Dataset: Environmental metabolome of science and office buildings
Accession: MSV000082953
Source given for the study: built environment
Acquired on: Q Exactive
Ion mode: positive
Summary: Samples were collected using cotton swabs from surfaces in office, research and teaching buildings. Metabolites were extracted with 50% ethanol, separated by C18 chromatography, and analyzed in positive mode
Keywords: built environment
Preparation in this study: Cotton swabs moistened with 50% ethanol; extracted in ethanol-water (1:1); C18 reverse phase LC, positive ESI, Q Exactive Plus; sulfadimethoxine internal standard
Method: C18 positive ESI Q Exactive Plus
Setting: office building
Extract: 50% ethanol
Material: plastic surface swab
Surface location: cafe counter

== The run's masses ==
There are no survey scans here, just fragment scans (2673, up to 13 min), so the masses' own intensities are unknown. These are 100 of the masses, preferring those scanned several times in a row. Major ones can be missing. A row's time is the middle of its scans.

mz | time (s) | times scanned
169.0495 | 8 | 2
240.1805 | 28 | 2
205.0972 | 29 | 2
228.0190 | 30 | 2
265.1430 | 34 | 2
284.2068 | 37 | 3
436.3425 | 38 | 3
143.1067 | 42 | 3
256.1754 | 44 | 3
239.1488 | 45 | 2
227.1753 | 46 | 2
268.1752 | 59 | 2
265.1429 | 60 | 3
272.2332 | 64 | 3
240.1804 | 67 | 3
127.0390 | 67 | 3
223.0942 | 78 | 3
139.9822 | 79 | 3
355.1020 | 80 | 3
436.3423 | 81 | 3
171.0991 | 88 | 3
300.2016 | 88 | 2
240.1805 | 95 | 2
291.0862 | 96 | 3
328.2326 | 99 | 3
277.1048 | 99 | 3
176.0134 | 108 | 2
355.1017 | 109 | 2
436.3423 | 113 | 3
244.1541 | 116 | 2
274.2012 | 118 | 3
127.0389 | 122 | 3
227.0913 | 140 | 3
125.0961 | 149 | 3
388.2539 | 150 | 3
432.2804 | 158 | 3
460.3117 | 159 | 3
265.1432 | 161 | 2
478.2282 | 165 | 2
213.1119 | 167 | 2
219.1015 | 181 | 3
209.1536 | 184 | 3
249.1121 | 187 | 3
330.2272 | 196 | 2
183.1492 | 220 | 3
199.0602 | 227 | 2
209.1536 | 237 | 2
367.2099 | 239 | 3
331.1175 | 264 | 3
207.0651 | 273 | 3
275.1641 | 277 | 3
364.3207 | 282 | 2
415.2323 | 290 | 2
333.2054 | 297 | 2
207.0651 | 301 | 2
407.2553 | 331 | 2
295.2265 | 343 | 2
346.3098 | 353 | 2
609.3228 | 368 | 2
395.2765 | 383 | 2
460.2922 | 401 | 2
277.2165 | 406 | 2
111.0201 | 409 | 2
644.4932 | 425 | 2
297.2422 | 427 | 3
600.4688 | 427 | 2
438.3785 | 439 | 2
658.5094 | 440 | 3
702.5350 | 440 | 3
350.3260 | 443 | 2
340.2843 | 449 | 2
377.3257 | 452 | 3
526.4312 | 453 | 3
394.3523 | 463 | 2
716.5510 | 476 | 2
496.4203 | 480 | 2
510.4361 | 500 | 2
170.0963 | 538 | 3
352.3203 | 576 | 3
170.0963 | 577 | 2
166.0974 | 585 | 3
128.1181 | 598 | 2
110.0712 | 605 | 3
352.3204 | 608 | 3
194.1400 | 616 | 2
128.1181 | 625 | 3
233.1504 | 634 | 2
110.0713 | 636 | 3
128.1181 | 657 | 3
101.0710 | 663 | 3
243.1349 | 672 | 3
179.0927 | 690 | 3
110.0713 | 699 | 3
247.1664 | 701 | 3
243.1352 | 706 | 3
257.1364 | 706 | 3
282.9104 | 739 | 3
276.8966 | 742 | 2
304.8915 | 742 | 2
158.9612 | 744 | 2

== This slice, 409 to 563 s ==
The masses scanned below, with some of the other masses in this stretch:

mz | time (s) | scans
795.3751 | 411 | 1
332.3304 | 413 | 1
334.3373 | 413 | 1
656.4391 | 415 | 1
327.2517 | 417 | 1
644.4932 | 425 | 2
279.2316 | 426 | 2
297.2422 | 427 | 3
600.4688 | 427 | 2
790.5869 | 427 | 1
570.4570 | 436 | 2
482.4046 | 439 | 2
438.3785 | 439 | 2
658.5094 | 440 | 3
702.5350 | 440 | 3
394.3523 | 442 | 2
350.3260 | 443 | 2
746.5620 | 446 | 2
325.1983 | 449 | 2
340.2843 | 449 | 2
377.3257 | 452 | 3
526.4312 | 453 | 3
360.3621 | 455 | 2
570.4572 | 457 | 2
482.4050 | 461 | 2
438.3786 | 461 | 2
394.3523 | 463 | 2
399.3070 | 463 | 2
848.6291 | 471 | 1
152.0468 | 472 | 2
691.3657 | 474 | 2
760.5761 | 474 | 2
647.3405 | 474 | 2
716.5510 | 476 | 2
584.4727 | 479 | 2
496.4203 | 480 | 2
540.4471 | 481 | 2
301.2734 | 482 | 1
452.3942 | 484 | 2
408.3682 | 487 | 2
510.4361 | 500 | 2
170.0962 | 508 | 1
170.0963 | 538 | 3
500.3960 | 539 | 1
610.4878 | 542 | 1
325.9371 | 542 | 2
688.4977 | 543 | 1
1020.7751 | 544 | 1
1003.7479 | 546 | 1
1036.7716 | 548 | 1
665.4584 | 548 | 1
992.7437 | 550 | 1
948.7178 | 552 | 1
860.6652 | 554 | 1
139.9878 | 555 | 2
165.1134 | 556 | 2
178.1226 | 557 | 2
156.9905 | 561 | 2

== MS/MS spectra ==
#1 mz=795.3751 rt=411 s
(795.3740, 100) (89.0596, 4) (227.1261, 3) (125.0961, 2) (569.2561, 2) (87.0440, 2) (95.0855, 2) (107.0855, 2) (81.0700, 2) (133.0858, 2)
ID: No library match. No confident formula. Fragments with one fitting formula: 133.0858 C6H13O3+, 125.0961 C8H13O+, 107.0855 C8H11+, 95.0855 C7H11+, 89.0596 C4H9O2+, 87.0440 C4H7O2+, 81.0700 C6H9+.

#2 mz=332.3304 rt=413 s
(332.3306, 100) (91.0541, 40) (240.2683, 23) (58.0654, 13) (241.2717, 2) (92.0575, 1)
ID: [M]+ of C23H42N; probably Benzyl-dimethyl-tetradecylammonium, CCCCCCCCCCCCCC[N+](C)(C)Cc1ccccc1 or a near isomer. Estimated probability 0.84.
Fragment ions:
- m/z 332.3306 C23H42N+ (precursor)
- m/z 240.2683 C16H34N+ (loss of C7H8)
- m/z 91.0541 C7H7+
- m/z 58.0654 C3H8N+

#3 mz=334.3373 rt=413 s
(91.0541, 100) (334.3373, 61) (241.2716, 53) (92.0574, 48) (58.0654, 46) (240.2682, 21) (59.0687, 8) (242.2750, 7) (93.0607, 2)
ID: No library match. No confident formula. Fragments with one fitting formula: 91.0541 C7H7+, 58.0654 C3H8N+.

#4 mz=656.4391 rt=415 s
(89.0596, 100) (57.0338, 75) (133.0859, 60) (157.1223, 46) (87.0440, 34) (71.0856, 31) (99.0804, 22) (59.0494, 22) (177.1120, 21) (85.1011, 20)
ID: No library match. No confident formula. Fragments with one fitting formula: 157.1223 C9H17O2+, 133.0859 C6H13O3+, 99.0804 C6H11O+, 89.0596 C4H9O2+, 87.0440 C4H7O2+, 85.1011 C6H13+, 71.0856 C5H11+, 59.0494 C3H7O+, 57.0338 C3H5O+.

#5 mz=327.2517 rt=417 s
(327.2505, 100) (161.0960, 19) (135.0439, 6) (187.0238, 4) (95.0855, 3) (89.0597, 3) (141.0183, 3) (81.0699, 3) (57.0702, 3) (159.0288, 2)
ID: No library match. No confident formula. Fragments with one fitting formula: 95.0855 C7H11+, 89.0597 C4H9O2+, 81.0699 C6H9+, 57.0702 C4H9+.

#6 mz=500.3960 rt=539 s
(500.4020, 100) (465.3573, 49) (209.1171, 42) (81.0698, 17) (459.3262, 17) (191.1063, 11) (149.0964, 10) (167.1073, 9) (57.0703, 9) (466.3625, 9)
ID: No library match. Candidate ion formulas, none certain: C28H54NO6+ 0.29. Fragments with one fitting formula: 149.0964 C10H13O+, 81.0698 C6H9+, 57.0703 C4H9+.

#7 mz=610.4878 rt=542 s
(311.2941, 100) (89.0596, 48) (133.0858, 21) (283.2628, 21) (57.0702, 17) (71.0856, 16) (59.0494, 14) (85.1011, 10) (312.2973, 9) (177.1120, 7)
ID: Tentatively CCCCCCCCCCCCCCCCCC(=O)OCCOCCOCCOCCOCCOCCOCCO or a related isomer (C32H64O9, [M+NH4]+). Estimated probability 0.66.
Fragment ions:
- m/z 311.2941 C20H39O2+
- m/z 283.2628 C18H35O2+
- m/z 85.1011 C6H13+
- m/z 71.0856 C5H11+
- m/z 59.0494 C3H7O+
- m/z 57.0702 C4H9+

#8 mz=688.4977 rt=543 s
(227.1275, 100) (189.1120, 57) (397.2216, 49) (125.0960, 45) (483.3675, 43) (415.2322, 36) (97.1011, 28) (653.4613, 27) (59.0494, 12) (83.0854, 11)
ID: Ion formula probably C37H70NO10+.
Fragment ions:
- m/z 653.4613 C37H65O9+ (loss of H2O + NH3)
- m/z 483.3675 C28H51O6+
- m/z 415.2322 C21H35O8+
- m/z 227.1275 C12H19O4+
- m/z 189.1120 C9H17O4+
- m/z 125.0960 C8H13O+
- m/z 97.1011 C7H13+
- m/z 83.0854 C6H11+
- m/z 59.0494 C3H7O+

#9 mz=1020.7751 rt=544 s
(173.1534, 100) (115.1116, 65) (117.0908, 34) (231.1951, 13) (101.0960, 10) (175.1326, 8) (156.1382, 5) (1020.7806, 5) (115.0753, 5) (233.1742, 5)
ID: Ion formula probably C52H110NO17+. Estimated probability 0.64.
Fragment ions:
- m/z 1020.7806 C52H110NO17+ (precursor)
- m/z 233.1742 C12H25O4+
- m/z 231.1951 C13H27O3+
- m/z 175.1326 C9H19O3+
- m/z 173.1534 C10H21O2+
- m/z 156.1382 C9H18NO+
- m/z 117.0908 C6H13O2+
- m/z 115.1116 C7H15O+
- m/z 115.0753 C6H11O2+
- m/z 101.0960 C6H13O+
Chance of each structure for C52H106O17 [M+NH4]+:
- CCCCOCC(C)OCC(C)OCC(C)OCC(C)OCC(C)OCC(C)OCC(C)OCC(C)OCC(C)OCC(C)OCC(C)OCC(C)OCC(C)OCC(C)OCC(C)OCC(C)O: 0.48
- not listed: 0.52

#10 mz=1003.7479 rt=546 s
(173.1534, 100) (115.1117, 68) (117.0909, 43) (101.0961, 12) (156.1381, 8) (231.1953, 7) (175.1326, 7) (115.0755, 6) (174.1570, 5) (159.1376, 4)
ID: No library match. No confident formula. Fragments with one fitting formula: 173.1534 C10H21O2+, 156.1381 C9H18NO+, 117.0909 C6H13O2+, 115.1117 C7H15O+, 115.0755 C6H11O2+, 101.0961 C6H13O+.

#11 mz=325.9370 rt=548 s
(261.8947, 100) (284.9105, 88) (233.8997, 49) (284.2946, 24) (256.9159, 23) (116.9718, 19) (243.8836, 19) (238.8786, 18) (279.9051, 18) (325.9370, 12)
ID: Likely inorganic or metal-containing ion. Estimated probability 0.80.

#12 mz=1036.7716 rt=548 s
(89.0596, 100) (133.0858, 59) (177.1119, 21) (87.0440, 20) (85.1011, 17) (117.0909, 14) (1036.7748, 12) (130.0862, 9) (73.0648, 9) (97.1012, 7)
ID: C52H110NO18+; most likely C52H106O18 as [M+NH4]+. No structure assigned. Estimated probability 0.84.
Fragment ions:
- m/z 1036.7748 C52H110NO18+ (precursor)
- m/z 177.1119 C8H17O4+
- m/z 133.0858 C6H13O3+
- m/z 117.0909 C6H13O2+
- m/z 97.1012 C7H13+
- m/z 89.0596 C4H9O2+
- m/z 87.0440 C4H7O2+
- m/z 85.1011 C6H13+
- m/z 73.0648 C4H9O+
Chance of each structure for C52H106O18 [M+NH4]+:
- CCCCCCCCCCCCCCCCCCOCCOCCOCCOCCOCCOCCOCCOCCOCCOCCOCCOCCOCCOCCOCCOCCOCCO: 0.48
- not listed: 0.52

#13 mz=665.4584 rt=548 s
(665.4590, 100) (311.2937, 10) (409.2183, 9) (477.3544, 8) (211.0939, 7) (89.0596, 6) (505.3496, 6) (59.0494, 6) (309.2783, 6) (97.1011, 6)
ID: Ion formula probably C36H66NaO9+.
Fragment ions:
- m/z 665.4590 C36H66NaO9+ (precursor)
- m/z 505.3496 C28H50NaO6+
- m/z 477.3544 C27H50NaO5+
- m/z 409.2183 C20H34NaO7+
- m/z 311.2937 C20H39O2+
- m/z 309.2783 C20H37O2+
- m/z 211.0939 C9H16NaO4+
- m/z 97.1011 C7H13+
- m/z 59.0494 C3H7O+

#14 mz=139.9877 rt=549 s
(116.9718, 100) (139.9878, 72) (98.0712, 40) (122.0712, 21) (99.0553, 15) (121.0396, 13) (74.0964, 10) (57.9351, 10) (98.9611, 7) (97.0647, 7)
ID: Likely inorganic or metal-containing ion. A better scan would help confirm this. Estimated probability 0.78.

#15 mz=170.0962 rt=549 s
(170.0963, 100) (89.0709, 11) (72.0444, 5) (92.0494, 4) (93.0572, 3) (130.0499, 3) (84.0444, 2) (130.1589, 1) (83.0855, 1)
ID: Composition C12H12N+; not identified further.

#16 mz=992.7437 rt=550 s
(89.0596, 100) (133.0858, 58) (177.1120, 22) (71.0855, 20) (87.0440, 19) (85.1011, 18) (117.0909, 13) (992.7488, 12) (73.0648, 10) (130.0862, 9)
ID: Tentatively CCCCCCCCCCCCCCCCCCOCCOCCOCCOCCOCCOCCOCCOCCOCCOCCOCCOCCOCCOCCOCCOCCO or a related isomer (C50H102O17, [M+NH4]+). Estimated probability 0.52.
Fragment ions:
- m/z 992.7488 C50H106NO17+ (precursor)
- m/z 177.1120 C8H17O4+
- m/z 133.0858 C6H13O3+
- m/z 117.0909 C6H13O2+
- m/z 89.0596 C4H9O2+
- m/z 87.0440 C4H7O2+
- m/z 85.1011 C6H13+
- m/z 73.0648 C4H9O+
- m/z 71.0855 C5H11+

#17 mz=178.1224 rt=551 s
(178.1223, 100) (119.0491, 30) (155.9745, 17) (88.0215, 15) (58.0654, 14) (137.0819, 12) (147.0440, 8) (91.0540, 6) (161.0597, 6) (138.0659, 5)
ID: Ion formula probably C11H16NO+.

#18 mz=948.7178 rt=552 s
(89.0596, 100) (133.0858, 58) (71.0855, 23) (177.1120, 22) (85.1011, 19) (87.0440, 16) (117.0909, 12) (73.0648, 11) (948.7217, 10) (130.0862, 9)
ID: C48H102NO16+; most likely C48H98O16 as [M+NH4]+. No structure assigned. Estimated probability 0.88.
Fragment ions:
- m/z 948.7217 C48H102NO16+ (precursor)
- m/z 177.1120 C8H17O4+
- m/z 133.0858 C6H13O3+
- m/z 117.0909 C6H13O2+
- m/z 89.0596 C4H9O2+
- m/z 87.0440 C4H7O2+
- m/z 85.1011 C6H13+
- m/z 73.0648 C4H9O+
- m/z 71.0855 C5H11+
Chance of each structure for C48H98O16 [M+NH4]+:
- CCCCCCCCCCCCCCCCCCOCCOCCOCCOCCOCCOCCOCCOCCOCCOCCOCCOCCOCCOCCOCCO: 0.48
- not listed: 0.52

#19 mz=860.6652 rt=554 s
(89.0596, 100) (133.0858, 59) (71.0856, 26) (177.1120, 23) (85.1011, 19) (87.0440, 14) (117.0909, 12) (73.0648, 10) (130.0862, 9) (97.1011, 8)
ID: Tentatively CCCCCCCCCCCCCCCCCCOCCOCCOCCOCCOCCOCCOCCOCCOCCOCCOCCOCCOCCO or a related isomer (C44H90O14, [M+NH4]+). Estimated probability 0.58.
Fragment ions:
- m/z 177.1120 C8H17O4+
- m/z 133.0858 C6H13O3+
- m/z 117.0909 C6H13O2+
- m/z 97.1011 C7H13+
- m/z 89.0596 C4H9O2+
- m/z 87.0440 C4H7O2+
- m/z 85.1011 C6H13+
- m/z 73.0648 C4H9O+
- m/z 71.0856 C5H11+

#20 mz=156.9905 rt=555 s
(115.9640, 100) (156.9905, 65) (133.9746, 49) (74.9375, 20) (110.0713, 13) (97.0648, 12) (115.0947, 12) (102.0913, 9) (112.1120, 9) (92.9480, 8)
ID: Likely inorganic or metal-containing ion. A better scan would help confirm this. Estimated probability 0.78.

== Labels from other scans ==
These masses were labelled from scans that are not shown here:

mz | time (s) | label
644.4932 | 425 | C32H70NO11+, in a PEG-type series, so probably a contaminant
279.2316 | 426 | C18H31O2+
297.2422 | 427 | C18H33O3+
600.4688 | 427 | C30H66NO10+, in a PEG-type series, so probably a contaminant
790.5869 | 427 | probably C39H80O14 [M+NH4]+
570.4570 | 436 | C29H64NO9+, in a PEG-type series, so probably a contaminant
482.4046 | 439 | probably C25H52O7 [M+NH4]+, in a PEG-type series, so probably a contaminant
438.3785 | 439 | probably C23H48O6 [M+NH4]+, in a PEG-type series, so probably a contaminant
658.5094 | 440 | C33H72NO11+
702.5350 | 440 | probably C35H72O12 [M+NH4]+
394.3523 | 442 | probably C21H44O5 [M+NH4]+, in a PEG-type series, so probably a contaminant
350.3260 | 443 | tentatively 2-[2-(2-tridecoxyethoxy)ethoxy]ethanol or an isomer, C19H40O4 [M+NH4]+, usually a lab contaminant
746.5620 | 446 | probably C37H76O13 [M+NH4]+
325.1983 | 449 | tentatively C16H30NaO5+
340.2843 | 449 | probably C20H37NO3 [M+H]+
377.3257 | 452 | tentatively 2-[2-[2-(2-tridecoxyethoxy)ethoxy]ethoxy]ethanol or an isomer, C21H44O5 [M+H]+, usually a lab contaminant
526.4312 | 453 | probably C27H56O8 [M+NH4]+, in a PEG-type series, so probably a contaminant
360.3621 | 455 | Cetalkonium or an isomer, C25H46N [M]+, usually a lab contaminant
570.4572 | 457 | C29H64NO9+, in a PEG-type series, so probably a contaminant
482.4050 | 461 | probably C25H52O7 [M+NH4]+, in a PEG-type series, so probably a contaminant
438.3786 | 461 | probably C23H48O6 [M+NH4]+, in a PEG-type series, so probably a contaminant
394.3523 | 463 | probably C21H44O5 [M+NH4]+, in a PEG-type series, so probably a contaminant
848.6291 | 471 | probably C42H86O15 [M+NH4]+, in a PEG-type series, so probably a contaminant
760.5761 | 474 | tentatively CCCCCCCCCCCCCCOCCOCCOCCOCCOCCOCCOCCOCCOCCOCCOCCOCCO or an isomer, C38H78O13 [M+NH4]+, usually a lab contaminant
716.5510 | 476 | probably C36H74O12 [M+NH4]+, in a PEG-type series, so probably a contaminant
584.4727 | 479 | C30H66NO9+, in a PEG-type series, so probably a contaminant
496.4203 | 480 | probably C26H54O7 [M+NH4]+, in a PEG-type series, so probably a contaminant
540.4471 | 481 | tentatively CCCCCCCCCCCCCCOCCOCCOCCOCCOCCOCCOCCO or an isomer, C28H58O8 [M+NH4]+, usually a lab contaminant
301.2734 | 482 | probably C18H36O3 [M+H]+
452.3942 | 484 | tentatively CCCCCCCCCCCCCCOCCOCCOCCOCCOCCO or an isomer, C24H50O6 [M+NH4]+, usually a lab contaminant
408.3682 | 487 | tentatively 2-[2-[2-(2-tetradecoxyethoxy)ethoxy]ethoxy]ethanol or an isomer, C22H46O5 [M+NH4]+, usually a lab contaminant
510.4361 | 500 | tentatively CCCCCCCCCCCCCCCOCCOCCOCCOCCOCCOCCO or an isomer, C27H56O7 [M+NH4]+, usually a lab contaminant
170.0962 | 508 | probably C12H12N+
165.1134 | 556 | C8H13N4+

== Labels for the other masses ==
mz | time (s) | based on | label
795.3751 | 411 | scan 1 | unlabelled
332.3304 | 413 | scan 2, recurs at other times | likely Benzyl-dimethyl-tetradecylammonium or an isomer, C23H42N [M]+, usually a lab contaminant (perhaps background, or a peak's tail)
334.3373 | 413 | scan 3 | unlabelled
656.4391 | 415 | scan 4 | unlabelled
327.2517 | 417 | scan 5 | unlabelled
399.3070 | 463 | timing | probably [M+Na]+ of the molecule that gives 394.3523 (C21H44O5), in a PEG-type series, so probably a contaminant
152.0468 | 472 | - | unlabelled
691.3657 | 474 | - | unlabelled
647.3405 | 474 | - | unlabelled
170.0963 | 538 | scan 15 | probably C12H12N+
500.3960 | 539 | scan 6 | unlabelled
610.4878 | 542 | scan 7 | tentatively CCCCCCCCCCCCCCCCCC(=O)OCCOCCOCCOCCOCCOCCOCCO or an isomer, C32H64O9 [M+NH4]+, usually a lab contaminant
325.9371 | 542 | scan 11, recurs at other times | probably an inorganic or metal-containing ion (perhaps background, or a peak's tail)
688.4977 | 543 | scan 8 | tentatively C37H70NO10+
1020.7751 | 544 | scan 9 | tentatively C52H110NO17+
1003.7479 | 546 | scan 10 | unlabelled
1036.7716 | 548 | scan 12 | probably C52H106O18 [M+NH4]+, in a PEG-type series, so probably a contaminant
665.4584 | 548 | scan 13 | tentatively C36H66NaO9+
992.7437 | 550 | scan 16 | tentatively CCCCCCCCCCCCCCCCCCOCCOCCOCCOCCOCCOCCOCCOCCOCCOCCOCCOCCOCCOCCOCCOCCO or an isomer, C50H102O17 [M+NH4]+, usually a lab contaminant
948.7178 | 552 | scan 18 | probably C48H98O16 [M+NH4]+, in a PEG-type series, so probably a contaminant
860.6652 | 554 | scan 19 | tentatively CCCCCCCCCCCCCCCCCCOCCOCCOCCOCCOCCOCCOCCOCCOCCOCCOCCOCCOCCO or an isomer, C44H90O14 [M+NH4]+, usually a lab contaminant
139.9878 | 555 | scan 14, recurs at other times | probably an inorganic or metal-containing ion (perhaps background, or a peak's tail)
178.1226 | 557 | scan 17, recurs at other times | tentatively C11H16NO+ (perhaps background, or a peak's tail)
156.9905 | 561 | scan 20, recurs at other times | probably an inorganic or metal-containing ion (perhaps background, or a peak's tail)

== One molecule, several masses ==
- At 463 s, 2 masses probably come from one molecule, C21H44O5, in a PEG-type series, so probably a contaminant: 394.3523 [M+NH4]+ and 399.3070 [M+Na]+.